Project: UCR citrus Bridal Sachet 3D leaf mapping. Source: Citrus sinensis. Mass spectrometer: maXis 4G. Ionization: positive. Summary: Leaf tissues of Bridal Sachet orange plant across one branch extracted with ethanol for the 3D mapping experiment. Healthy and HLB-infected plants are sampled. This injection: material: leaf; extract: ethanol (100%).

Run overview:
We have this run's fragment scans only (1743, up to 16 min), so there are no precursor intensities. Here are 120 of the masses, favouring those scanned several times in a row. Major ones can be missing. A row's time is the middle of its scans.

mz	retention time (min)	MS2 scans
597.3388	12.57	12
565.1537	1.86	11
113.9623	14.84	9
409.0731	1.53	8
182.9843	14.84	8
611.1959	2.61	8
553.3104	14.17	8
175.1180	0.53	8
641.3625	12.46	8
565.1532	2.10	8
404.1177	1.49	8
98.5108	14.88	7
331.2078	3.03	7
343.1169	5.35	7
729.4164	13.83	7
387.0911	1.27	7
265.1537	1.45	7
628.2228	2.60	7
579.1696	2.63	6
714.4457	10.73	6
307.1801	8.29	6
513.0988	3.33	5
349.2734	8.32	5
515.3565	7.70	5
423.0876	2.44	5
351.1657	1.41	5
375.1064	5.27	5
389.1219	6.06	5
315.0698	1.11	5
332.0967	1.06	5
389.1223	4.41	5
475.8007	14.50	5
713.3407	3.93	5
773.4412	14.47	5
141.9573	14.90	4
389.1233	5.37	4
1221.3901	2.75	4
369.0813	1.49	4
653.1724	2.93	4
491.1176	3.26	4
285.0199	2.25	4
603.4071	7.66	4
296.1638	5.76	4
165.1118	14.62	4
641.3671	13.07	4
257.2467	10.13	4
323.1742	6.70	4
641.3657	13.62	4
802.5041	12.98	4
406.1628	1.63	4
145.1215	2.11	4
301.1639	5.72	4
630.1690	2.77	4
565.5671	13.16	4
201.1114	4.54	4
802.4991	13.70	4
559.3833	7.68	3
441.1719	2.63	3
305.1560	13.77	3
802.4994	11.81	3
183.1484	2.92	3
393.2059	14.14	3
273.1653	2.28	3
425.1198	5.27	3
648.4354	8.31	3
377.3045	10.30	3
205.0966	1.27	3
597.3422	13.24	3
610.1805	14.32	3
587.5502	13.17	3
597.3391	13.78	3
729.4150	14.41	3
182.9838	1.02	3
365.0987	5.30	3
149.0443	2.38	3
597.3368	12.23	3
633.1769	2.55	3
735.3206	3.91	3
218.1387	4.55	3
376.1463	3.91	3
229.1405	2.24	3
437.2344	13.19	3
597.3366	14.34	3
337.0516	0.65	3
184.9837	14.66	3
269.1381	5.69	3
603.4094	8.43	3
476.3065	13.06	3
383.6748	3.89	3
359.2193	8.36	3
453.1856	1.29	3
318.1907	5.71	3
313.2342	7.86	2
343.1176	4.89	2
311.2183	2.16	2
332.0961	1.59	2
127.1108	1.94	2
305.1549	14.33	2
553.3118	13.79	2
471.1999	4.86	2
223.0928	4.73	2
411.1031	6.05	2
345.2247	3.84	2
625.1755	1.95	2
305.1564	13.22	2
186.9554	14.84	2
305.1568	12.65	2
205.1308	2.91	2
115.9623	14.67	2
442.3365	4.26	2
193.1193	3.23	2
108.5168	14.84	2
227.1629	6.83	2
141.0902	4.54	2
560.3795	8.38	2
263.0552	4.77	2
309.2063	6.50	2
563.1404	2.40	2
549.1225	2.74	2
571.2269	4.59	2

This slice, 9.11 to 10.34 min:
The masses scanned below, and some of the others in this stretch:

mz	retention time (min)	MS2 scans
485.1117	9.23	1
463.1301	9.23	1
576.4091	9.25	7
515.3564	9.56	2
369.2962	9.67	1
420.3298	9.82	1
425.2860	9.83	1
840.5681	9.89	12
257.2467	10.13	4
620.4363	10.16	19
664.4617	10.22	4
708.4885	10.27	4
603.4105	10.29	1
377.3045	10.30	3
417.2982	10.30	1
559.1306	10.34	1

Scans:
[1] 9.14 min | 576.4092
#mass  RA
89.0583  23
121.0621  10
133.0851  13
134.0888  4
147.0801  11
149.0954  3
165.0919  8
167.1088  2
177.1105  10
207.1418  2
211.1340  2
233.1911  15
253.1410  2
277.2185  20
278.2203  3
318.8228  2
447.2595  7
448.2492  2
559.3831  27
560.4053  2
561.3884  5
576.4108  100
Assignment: [M+NH4]+ of C30H54O9; best candidate, uncertain: Anapoe-X-114, CC(C)(C)CC(C)(C)c1ccc(OCCOCCOCCOCCOCCOCCOCCOCCO)cc1.
Candidates for C30H54O9 [M+NH4]+, with the chance of each: Anapoe-X-114, CC(C)(C)CC(C)(C)c1ccc(OCCOCCOCCOCCOCCOCCOCCOCCO)cc1: 54%; CCCCCCCCc1ccc(OCCOCCOCCOCCOCCOCCOCCOCCO)cc1: 4%; none of these: 42%
Peaks: 89.0583 C4H9O2+; 133.0851 C6H13O3+; 147.0801 C10H11O+; 149.0954 C10H13O+; 177.1105 C8H17O4+; 253.1410 C14H21O4+; 447.2595 C22H39O9+ (loss of C8H19N); 448.2492 C21H38NO9+ (loss of C9H20); 559.3831 C30H55O9+ (loss of NH3); 576.4108 C30H58NO9+ precursor

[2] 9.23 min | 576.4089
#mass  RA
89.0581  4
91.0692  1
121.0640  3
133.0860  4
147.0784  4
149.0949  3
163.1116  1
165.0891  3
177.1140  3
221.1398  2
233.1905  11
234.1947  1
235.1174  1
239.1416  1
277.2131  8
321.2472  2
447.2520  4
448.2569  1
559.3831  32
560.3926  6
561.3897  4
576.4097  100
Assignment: Likely Anapoe-X-114, CC(C)(C)CC(C)(C)c1ccc(OCCOCCOCCOCCOCCOCCOCCOCCO)cc1 (C30H54O9, [M+NH4]+). Likely class: Benzene and substituted derivatives.
Candidates for C30H54O9 [M+NH4]+, with the chance of each: Anapoe-X-114, CC(C)(C)CC(C)(C)c1ccc(OCCOCCOCCOCCOCCOCCOCCOCCO)cc1: 73%; CCCCCCCCc1ccc(OCCOCCOCCOCCOCCOCCOCCOCCO)cc1: 4%; none of these: 23%
Peaks: 121.0640 C8H9O+; 133.0860 C6H13O3+ (piece *CCOCCOCCO); 149.0949 C10H13O+; 163.1116 C11H15O+; 233.1905 C16H25O+ (piece *CCOc1ccc(C(C)(C)CC(C)(C)C)cc1); 235.1174 C10H19O6+; 559.3831 C30H55O9+ (loss of NH3); 576.4097 C30H58NO9+ precursor

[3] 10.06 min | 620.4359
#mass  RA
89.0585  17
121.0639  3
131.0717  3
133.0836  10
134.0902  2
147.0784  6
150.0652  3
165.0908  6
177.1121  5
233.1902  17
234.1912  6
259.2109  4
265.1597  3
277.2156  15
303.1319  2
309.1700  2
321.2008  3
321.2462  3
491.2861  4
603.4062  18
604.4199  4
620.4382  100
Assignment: [M+NH4]+ of C32H58O10; best candidate, uncertain: Igepal CA, CC(C)(C)CC(C)(C)c1ccc(OCCOCCOCCOCCOCCOCCOCCOCCOCCO)cc1. Likely class: Benzene and substituted derivatives.
Candidates for C32H58O10 [M+NH4]+, with the chance of each: Igepal CA, CC(C)(C)CC(C)(C)c1ccc(OCCOCCOCCOCCOCCOCCOCCOCCOCCO)cc1: 55%; CCCCCCCCc1ccc(OCCOCCOCCOCCOCCOCCOCCOCCOCCO)cc1: 13%; none of these: 32%
Peaks: 89.0585 C4H9O2+; 121.0639 C8H9O+; 165.0908 C10H13O2+; 177.1121 C8H17O4+; 233.1902 C16H25O+; 277.2156 C18H29O2+; 303.1319 C13H21NO7+•; 309.1700 C17H25O5+; 321.2462 C23H31N+•; 491.2861 C24H43O10+ (loss of C8H19N); 603.4062 C32H59O10+ (loss of NH3); 620.4382 C32H62NO10+ precursor

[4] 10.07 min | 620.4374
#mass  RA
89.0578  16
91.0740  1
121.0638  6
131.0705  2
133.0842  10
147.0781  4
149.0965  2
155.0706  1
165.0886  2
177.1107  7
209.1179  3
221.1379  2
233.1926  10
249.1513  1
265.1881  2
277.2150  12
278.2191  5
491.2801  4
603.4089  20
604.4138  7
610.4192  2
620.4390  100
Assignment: Best ion formula, uncertain: C32H62NO10+.
Candidates for C32H58O10 [M+NH4]+, with the chance of each: CCCCCCCCc1ccc(OCCOCCOCCOCCOCCOCCOCCOCCOCCO)cc1: 38%; CC(C)CCCCCc1ccc(OCCOCCOCCOCCOCCOCCOCCOCCOCCO)cc1: 5%; none of these: 57%
Peaks: 91.0740 C4H11O2+; 121.0638 C8H9O+; 131.0705 C6H11O3+; 149.0965 C10H13O+; 155.0706 C8H11O3+; 177.1107 C8H17O4+; 209.1179 C12H17O3+; 221.1379 C10H21O5+; 277.2150 C18H29O2+; 491.2801 C24H43O10+ (loss of C8H19N); 603.4089 C32H59O10+ (loss of NH3); 620.4390 C32H62NO10+ precursor

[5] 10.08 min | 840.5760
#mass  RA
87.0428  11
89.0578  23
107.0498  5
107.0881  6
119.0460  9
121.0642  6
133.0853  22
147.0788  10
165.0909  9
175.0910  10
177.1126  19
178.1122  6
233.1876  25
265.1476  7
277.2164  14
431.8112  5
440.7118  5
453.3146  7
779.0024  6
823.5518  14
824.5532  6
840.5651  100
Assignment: Best ion formula, uncertain: C46H83NO10P+. This spectrum alone may not be enough to confirm it.
Peaks: 87.0428 C4H7O2+; 107.0498 C7H7O+; 121.0642 C8H9O+; 147.0788 C10H11O+; 165.0909 C10H13O2+; 233.1876 C16H25O+; 277.2164 C18H29O2+; 453.3146 C33H41O+; 840.5651 C46H83NO10P+ precursor

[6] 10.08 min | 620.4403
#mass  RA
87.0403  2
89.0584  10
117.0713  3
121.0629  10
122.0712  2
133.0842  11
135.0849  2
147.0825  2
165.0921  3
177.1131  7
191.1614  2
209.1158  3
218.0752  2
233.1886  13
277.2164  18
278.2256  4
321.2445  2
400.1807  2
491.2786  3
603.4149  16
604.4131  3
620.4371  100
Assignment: Precursor loses NH3 to 603.4149. Small ions: 89.0584 C4H9O2+. Possible markers: 89.0584 (polyethylene glycol unit).

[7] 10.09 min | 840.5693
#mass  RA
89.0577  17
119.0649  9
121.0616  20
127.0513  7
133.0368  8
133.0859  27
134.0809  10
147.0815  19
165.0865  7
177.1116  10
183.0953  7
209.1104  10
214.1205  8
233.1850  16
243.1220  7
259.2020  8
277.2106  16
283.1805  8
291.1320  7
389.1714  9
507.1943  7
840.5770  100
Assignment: Small ions: 134.0809 C5H12NO3+, 133.0859 C6H13O3+. Possible markers: 133.0859 (polyethylene glycol unit).

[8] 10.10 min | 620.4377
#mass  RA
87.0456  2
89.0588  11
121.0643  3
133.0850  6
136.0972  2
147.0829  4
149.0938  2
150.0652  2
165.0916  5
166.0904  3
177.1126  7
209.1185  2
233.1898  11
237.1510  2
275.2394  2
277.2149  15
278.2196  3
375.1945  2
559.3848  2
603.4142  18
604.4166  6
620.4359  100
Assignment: Composition C32H62NO10+; not identified further. Likely class: Benzene and substituted derivatives.
Peaks: 89.0588 C4H9O2+; 121.0643 C8H9O+; 133.0850 C6H13O3+; 165.0916 C10H13O2+; 177.1126 C8H17O4+; 209.1185 C15H15N+•; 233.1898 C16H25O+; 277.2149 C18H29O2+; 559.3848 C30H55O9+ (loss of C2H7NO); 620.4359 C32H62NO10+ precursor

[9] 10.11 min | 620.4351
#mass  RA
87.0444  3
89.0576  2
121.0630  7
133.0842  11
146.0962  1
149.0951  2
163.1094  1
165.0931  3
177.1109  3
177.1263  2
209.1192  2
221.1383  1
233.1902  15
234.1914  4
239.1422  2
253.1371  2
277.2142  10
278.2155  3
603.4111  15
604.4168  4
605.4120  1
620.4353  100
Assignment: [M+NH4]+ of C32H58O10; best candidate, uncertain: Igepal CA, CC(C)(C)CC(C)(C)c1ccc(OCCOCCOCCOCCOCCOCCOCCOCCOCCO)cc1. Likely class: Benzene and substituted derivatives.
Candidates for C32H58O10 [M+NH4]+, with the chance of each: Igepal CA, CC(C)(C)CC(C)(C)c1ccc(OCCOCCOCCOCCOCCOCCOCCOCCOCCO)cc1: 56%; CCCCCCCCc1ccc(OCCOCCOCCOCCOCCOCCOCCOCCOCCO)cc1: 13%; none of these: 31%
Peaks: 87.0444 C4H7O2+; 149.0951 C10H13O+; 177.1109 C8H17O4+; 177.1263 C12H17O+; 209.1192 C15H15N+•; 221.1383 C10H21O5+; 233.1902 C16H25O+; 239.1422 C17H19O+; 277.2142 C18H29O2+; 603.4111 C32H59O10+ (loss of NH3); 620.4353 C32H62NO10+ precursor

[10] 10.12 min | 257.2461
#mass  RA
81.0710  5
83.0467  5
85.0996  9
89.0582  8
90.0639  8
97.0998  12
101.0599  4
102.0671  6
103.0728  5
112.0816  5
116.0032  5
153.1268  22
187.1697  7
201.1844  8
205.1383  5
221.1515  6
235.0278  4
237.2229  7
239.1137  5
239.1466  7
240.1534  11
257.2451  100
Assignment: C16H33O2+; most likely C16H32O2 as [M+H]+. No structure assigned.

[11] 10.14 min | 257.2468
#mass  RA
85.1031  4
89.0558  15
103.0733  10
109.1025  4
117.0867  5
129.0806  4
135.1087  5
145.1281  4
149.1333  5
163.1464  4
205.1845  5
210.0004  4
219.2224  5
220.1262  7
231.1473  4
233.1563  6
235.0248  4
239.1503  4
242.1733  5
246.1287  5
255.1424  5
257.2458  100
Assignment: Best ion formula, uncertain: C16H33O2+.

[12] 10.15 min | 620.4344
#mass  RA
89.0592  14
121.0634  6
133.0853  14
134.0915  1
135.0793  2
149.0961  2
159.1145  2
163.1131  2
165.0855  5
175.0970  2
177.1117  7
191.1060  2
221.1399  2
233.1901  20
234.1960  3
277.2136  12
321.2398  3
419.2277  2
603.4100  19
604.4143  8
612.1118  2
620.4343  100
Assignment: [M+NH4]+ of C32H58O10; best candidate, uncertain: Igepal CA, CC(C)(C)CC(C)(C)c1ccc(OCCOCCOCCOCCOCCOCCOCCOCCOCCO)cc1. Likely class: Benzene and substituted derivatives.
Candidates for C32H58O10 [M+NH4]+, with the chance of each: Igepal CA, CC(C)(C)CC(C)(C)c1ccc(OCCOCCOCCOCCOCCOCCOCCOCCOCCO)cc1: 56%; CCCCCCCCc1ccc(OCCOCCOCCOCCOCCOCCOCCOCCOCCO)cc1: 13%; none of these: 31%
Peaks: 89.0592 C4H9O2+; 121.0634 C8H9O+; 133.0853 C6H13O3+; 135.0793 C9H11O+; 149.0961 C10H13O+; 175.0970 C8H15O4+; 177.1117 C8H17O4+; 191.1060 C12H15O2+; 233.1901 C16H25O+; 277.2136 C18H29O2+; 321.2398 C20H33O3+; 419.2277 C20H35O9+; 603.4100 C32H59O10+ (loss of NH3); 620.4343 C32H62NO10+ precursor

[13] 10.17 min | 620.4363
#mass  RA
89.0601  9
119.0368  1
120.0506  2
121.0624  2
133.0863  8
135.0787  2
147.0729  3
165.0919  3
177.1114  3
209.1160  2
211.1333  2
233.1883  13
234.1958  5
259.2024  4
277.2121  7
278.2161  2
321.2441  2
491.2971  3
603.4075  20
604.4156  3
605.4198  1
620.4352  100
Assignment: [M+NH4]+ of C32H58O10; best candidate, uncertain: Igepal CA, CC(C)(C)CC(C)(C)c1ccc(OCCOCCOCCOCCOCCOCCOCCOCCOCCO)cc1. Likely class: Benzene and substituted derivatives.
Candidates for C32H58O10 [M+NH4]+, with the chance of each: Igepal CA, CC(C)(C)CC(C)(C)c1ccc(OCCOCCOCCOCCOCCOCCOCCOCCOCCO)cc1: 55%; CCCCCCCCc1ccc(OCCOCCOCCOCCOCCOCCOCCOCCOCCO)cc1: 13%; none of these: 32%
Peaks: 89.0601 C4H9O2+; 133.0863 C6H13O3+; 177.1114 C8H17O4+; 209.1160 C12H17O3+; 211.1333 C12H19O3+; 233.1883 C16H25O+; 234.1958 C16H26O+•; 321.2441 C23H31N+•; 603.4075 C32H59O10+ (loss of NH3); 620.4352 C32H62NO10+ precursor

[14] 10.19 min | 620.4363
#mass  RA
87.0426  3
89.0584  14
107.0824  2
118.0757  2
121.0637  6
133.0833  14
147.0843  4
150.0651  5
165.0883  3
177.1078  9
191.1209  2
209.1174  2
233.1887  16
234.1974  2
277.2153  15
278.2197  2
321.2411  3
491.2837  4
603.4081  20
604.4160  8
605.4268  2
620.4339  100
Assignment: [M+NH4]+ of C32H58O10; best candidate, uncertain: Igepal CA, CC(C)(C)CC(C)(C)c1ccc(OCCOCCOCCOCCOCCOCCOCCOCCOCCO)cc1. Likely class: Benzene and substituted derivatives.
Candidates for C32H58O10 [M+NH4]+, with the chance of each: Igepal CA, CC(C)(C)CC(C)(C)c1ccc(OCCOCCOCCOCCOCCOCCOCCOCCOCCO)cc1: 57%; CCCCCCCCc1ccc(OCCOCCOCCOCCOCCOCCOCCOCCOCCO)cc1: 13%; none of these: 30%
Peaks: 87.0426 C4H7O2+; 89.0584 C4H9O2+; 121.0637 C8H9O+; 209.1174 C12H17O3+; 233.1887 C16H25O+; 234.1974 C16H26O+•; 277.2153 C18H29O2+; 321.2411 C20H33O3+; 491.2837 C24H43O10+ (loss of C8H19N); 603.4081 C32H59O10+ (loss of NH3); 620.4339 C32H62NO10+ precursor

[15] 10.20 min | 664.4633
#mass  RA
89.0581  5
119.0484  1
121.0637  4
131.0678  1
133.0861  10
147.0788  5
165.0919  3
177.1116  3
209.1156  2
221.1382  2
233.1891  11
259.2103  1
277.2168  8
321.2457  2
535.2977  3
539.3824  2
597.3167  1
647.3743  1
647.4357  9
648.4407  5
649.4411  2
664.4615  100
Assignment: [M+NH4]+ of C34H62O11; best candidate, uncertain: Oxtoxynol-10, CC(C)(C)CC(C)(C)c1ccc(OCCOCCOCCOCCOCCOCCOCCOCCOCCOCCO)cc1. Likely class: Benzene and substituted derivatives.
Candidates for C34H62O11 [M+NH4]+, with the chance of each: Oxtoxynol-10, CC(C)(C)CC(C)(C)c1ccc(OCCOCCOCCOCCOCCOCCOCCOCCOCCOCCO)cc1: 57%; CCCCCCCCc1ccc(OCCOCCOCCOCCOCCOCCOCCOCCOCCOCCO)cc1: 10%; CCCCCC(C)(C)c1ccc(OCCOCCOCCOCCOCCOCCOCCOCCOCCOCCO)cc1: 4%; none of these: 29%
Peaks: 119.0484 C8H7O+; 121.0637 C8H9O+; 133.0861 C6H13O3+; 147.0788 C10H11O+; 177.1116 C8H17O4+; 209.1156 C12H17O3+; 221.1382 C10H21O5+; 233.1891 C16H25O+; 277.2168 C18H29O2+; 321.2457 C23H31N+•; 647.4357 C34H63O11+ (loss of NH3); 664.4615 C34H66NO11+ precursor

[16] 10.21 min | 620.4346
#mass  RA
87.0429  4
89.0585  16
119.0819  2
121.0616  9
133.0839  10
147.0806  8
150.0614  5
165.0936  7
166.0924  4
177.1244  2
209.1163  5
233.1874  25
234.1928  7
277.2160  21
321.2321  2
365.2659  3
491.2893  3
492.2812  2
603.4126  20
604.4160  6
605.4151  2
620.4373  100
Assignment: Tentatively CCCCCCCCc1ccc(OCCOCCOCCOCCOCCOCCOCCOCCOCCO)cc1 or a related isomer (C32H58O10, [M+NH4]+). This scan alone may not settle the call.
Candidates for C32H58O10 [M+NH4]+, with the chance of each: CCCCCCCCc1ccc(OCCOCCOCCOCCOCCOCCOCCOCCOCCO)cc1: 35%; Igepal CA, CC(C)(C)CC(C)(C)c1ccc(OCCOCCOCCOCCOCCOCCOCCOCCOCCO)cc1: 30%; CC(C)CCCCCc1ccc(OCCOCCOCCOCCOCCOCCOCCOCCOCCO)cc1: 3%; none of these: 32%
Peaks: 87.0429 C4H7O2+; 89.0585 C4H9O2+; 147.0806 C10H11O+; 209.1163 C12H17O3+; 233.1874 C16H25O+; 277.2160 C18H29O2+; 492.2812 C23H42NO10+ (loss of C9H20); 620.4373 C32H62NO10+ precursor

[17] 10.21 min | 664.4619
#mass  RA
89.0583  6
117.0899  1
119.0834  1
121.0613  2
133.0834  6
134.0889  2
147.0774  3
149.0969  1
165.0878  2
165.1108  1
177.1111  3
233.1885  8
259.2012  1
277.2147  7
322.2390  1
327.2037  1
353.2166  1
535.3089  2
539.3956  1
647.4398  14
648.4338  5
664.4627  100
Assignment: Composition C34H66NO11+; not identified further. Likely class: Benzene and substituted derivatives.
Peaks: 89.0583 C4H9O2+; 117.0899 C6H13O2+; 165.1108 C7H17O4+; 177.1111 C8H17O4+; 233.1885 C16H25O+; 277.2147 C18H29O2+; 353.2166 C16H33O8+; 535.3089 C26H47O11+ (loss of C8H19N); 539.3956 C31H55O7+; 648.4338 C33H62NO11+ (loss of CH4); 664.4627 C34H66NO11+ precursor

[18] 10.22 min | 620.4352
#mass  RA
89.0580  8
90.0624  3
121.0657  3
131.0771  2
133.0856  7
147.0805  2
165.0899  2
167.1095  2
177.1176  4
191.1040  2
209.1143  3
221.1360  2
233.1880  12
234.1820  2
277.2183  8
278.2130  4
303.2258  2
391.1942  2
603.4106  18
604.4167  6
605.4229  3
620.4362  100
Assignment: Tentatively CCCCCCCCc1ccc(OCCOCCOCCOCCOCCOCCOCCOCCOCCO)cc1 or a related isomer (C32H58O10, [M+NH4]+). This scan alone may not settle the call.
Candidates for C32H58O10 [M+NH4]+, with the chance of each: CCCCCCCCc1ccc(OCCOCCOCCOCCOCCOCCOCCOCCOCCO)cc1: 25%; Igepal CA, CC(C)(C)CC(C)(C)c1ccc(OCCOCCOCCOCCOCCOCCOCCOCCOCCO)cc1: 25%; none of these: 50%
Peaks: 133.0856 C6H13O3+; 147.0805 C10H11O+; 165.0899 C10H13O2+; 221.1360 C10H21O5+; 233.1880 C16H25O+; 391.1942 C18H31O9+; 603.4106 C32H59O10+ (loss of NH3); 620.4362 C32H62NO10+ precursor

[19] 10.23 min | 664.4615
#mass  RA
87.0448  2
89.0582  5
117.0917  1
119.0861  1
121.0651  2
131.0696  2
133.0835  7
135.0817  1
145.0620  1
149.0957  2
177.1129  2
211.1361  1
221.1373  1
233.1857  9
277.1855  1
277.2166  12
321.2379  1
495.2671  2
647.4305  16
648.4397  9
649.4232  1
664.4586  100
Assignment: [M+NH4]+ of C34H62O11; best candidate, uncertain: Oxtoxynol-10, CC(C)(C)CC(C)(C)c1ccc(OCCOCCOCCOCCOCCOCCOCCOCCOCCOCCO)cc1. Likely class: Benzene and substituted derivatives.
Candidates for C34H62O11 [M+NH4]+, with the chance of each: Oxtoxynol-10, CC(C)(C)CC(C)(C)c1ccc(OCCOCCOCCOCCOCCOCCOCCOCCOCCOCCO)cc1: 56%; CCCCCCCCc1ccc(OCCOCCOCCOCCOCCOCCOCCOCCOCCOCCO)cc1: 10%; CCCCCC(C)(C)c1ccc(OCCOCCOCCOCCOCCOCCOCCOCCOCCOCCO)cc1: 4%; none of these: 30%
Peaks: 87.0448 C4H7O2+; 117.0917 C6H13O2+; 119.0861 C9H11+; 121.0651 C8H9O+; 131.0696 C6H11O3+; 149.0957 C10H13O+; 177.1129 C11H15NO+•; 221.1373 C10H21O5+; 277.2166 C18H29O2+; 647.4305 C34H63O11+ (loss of NH3); 664.4586 C34H66NO11+ precursor

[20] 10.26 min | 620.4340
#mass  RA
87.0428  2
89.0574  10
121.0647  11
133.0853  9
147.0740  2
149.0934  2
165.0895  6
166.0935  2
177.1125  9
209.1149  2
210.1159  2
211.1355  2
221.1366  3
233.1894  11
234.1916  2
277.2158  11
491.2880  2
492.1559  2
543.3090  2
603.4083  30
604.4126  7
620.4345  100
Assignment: [M+NH4]+ of C32H58O10; best candidate, uncertain: Igepal CA, CC(C)(C)CC(C)(C)c1ccc(OCCOCCOCCOCCOCCOCCOCCOCCOCCO)cc1. Likely class: Benzene and substituted derivatives.
Candidates for C32H58O10 [M+NH4]+, with the chance of each: Igepal CA, CC(C)(C)CC(C)(C)c1ccc(OCCOCCOCCOCCOCCOCCOCCOCCOCCO)cc1: 57%; CCCCCCCCc1ccc(OCCOCCOCCOCCOCCOCCOCCOCCOCCO)cc1: 13%; none of these: 30%
Peaks: 87.0428 C4H7O2+; 121.0647 C8H9O+; 133.0853 C6H13O3+; 165.0895 C10H13O2+; 177.1125 C8H17O4+; 209.1149 C12H17O3+; 221.1366 C10H21O5+; 233.1894 C16H25O+; 277.2158 C18H29O2+; 603.4083 C32H59O10+ (loss of NH3); 620.4345 C32H62NO10+ precursor

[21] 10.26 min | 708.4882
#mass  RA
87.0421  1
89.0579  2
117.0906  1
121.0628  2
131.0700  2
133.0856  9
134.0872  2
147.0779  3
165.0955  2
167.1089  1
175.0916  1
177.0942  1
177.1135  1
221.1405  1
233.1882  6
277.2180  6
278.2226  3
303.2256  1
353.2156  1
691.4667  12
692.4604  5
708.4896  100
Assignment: Composition C36H70NO12+; not identified further. This scan alone may not settle the call.

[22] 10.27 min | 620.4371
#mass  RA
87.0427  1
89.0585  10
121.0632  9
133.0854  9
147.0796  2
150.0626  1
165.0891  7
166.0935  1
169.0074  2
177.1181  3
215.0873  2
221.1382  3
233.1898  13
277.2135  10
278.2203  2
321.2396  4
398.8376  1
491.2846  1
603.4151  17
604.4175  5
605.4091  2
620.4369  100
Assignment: Composition C32H62NO10+; not identified further. Likely class: Benzene and substituted derivatives.
Peaks: 87.0427 C4H7O2+; 89.0585 C4H9O2+; 121.0632 C8H9O+; 133.0854 C6H13O3+; 147.0796 C10H11O+; 221.1382 C10H21O5+; 233.1898 C16H25O+; 277.2135 C18H29O2+; 321.2396 C20H33O3+; 491.2846 C24H43O10+ (loss of C8H19N); 620.4369 C32H62NO10+ precursor

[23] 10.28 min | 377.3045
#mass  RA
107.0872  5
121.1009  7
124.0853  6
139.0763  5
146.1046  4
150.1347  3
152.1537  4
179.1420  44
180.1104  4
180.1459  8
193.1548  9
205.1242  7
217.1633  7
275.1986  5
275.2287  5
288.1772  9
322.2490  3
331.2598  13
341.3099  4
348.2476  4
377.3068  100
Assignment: Small ions: 121.1009 C9H13+. Formula candidates: C24H41O3+, score 0.29.

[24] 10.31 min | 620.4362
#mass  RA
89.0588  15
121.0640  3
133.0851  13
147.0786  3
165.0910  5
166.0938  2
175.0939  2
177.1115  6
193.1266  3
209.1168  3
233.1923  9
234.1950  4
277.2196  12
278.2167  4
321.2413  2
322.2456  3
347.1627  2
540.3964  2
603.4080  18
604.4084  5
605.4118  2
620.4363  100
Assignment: C32H62NO10+; most likely C32H58O10 as [M+NH4]+. No structure assigned. Likely class: Phenol ethers.
Candidates for C32H58O10 [M+NH4]+, with the chance of each: CCCCCCCCc1ccc(OCCOCCOCCOCCOCCOCCOCCOCCOCCO)cc1: 44%; CC(C)CCCCCc1ccc(OCCOCCOCCOCCOCCOCCOCCOCCOCCO)cc1: 11%; none of these: 45%
Peaks: 89.0588 C4H9O2+; 121.0640 C8H9O+; 133.0851 C6H13O3+; 165.0910 C10H13O2+; 177.1115 C8H17O4+; 209.1168 C12H17O3+; 321.2413 C20H33O3+; 540.3964 C31H56O7+•; 603.4080 C32H59O10+ (loss of NH3); 620.4363 C32H62NO10+ precursor

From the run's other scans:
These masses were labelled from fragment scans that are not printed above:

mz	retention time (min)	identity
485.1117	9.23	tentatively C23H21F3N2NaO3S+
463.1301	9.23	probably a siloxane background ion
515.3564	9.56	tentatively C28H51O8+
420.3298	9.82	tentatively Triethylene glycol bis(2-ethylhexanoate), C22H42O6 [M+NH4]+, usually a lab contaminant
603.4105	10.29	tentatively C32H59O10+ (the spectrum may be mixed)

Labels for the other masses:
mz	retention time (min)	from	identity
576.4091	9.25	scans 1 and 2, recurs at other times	likely Anapoe-X-114, C30H54O9 [M+NH4]+, usually a lab contaminant (perhaps background, or a peak's tail)
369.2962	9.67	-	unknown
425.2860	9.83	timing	probably [M+Na]+ of the molecule that gives 420.3298 (tentatively Triethylene glycol bis(2-ethylhexanoate)), usually a lab contaminant
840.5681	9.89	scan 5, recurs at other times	tentatively C46H83NO10P+ (perhaps background, or a peak's tail)
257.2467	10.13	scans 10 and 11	probably C16H32O2 [M+H]+
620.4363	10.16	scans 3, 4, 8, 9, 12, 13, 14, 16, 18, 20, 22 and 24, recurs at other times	tentatively Igepal CA, C32H58O10 [M+NH4]+, usually a lab contaminant (perhaps background, or a peak's tail)
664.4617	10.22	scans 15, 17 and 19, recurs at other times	tentatively Oxtoxynol-10, C34H62O11 [M+NH4]+, usually a lab contaminant (perhaps background, or a peak's tail)
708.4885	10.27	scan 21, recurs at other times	probably C36H70NO12+ (perhaps background, or a peak's tail)
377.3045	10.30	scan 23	unknown
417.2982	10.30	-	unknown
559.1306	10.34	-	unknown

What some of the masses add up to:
- At 9.82 min, 2 masses probably come from one molecule, tentatively Triethylene glycol bis(2-ethylhexanoate) (C22H42O6), usually a lab contaminant: 420.3298 [M+NH4]+ and 425.2860 [M+Na]+.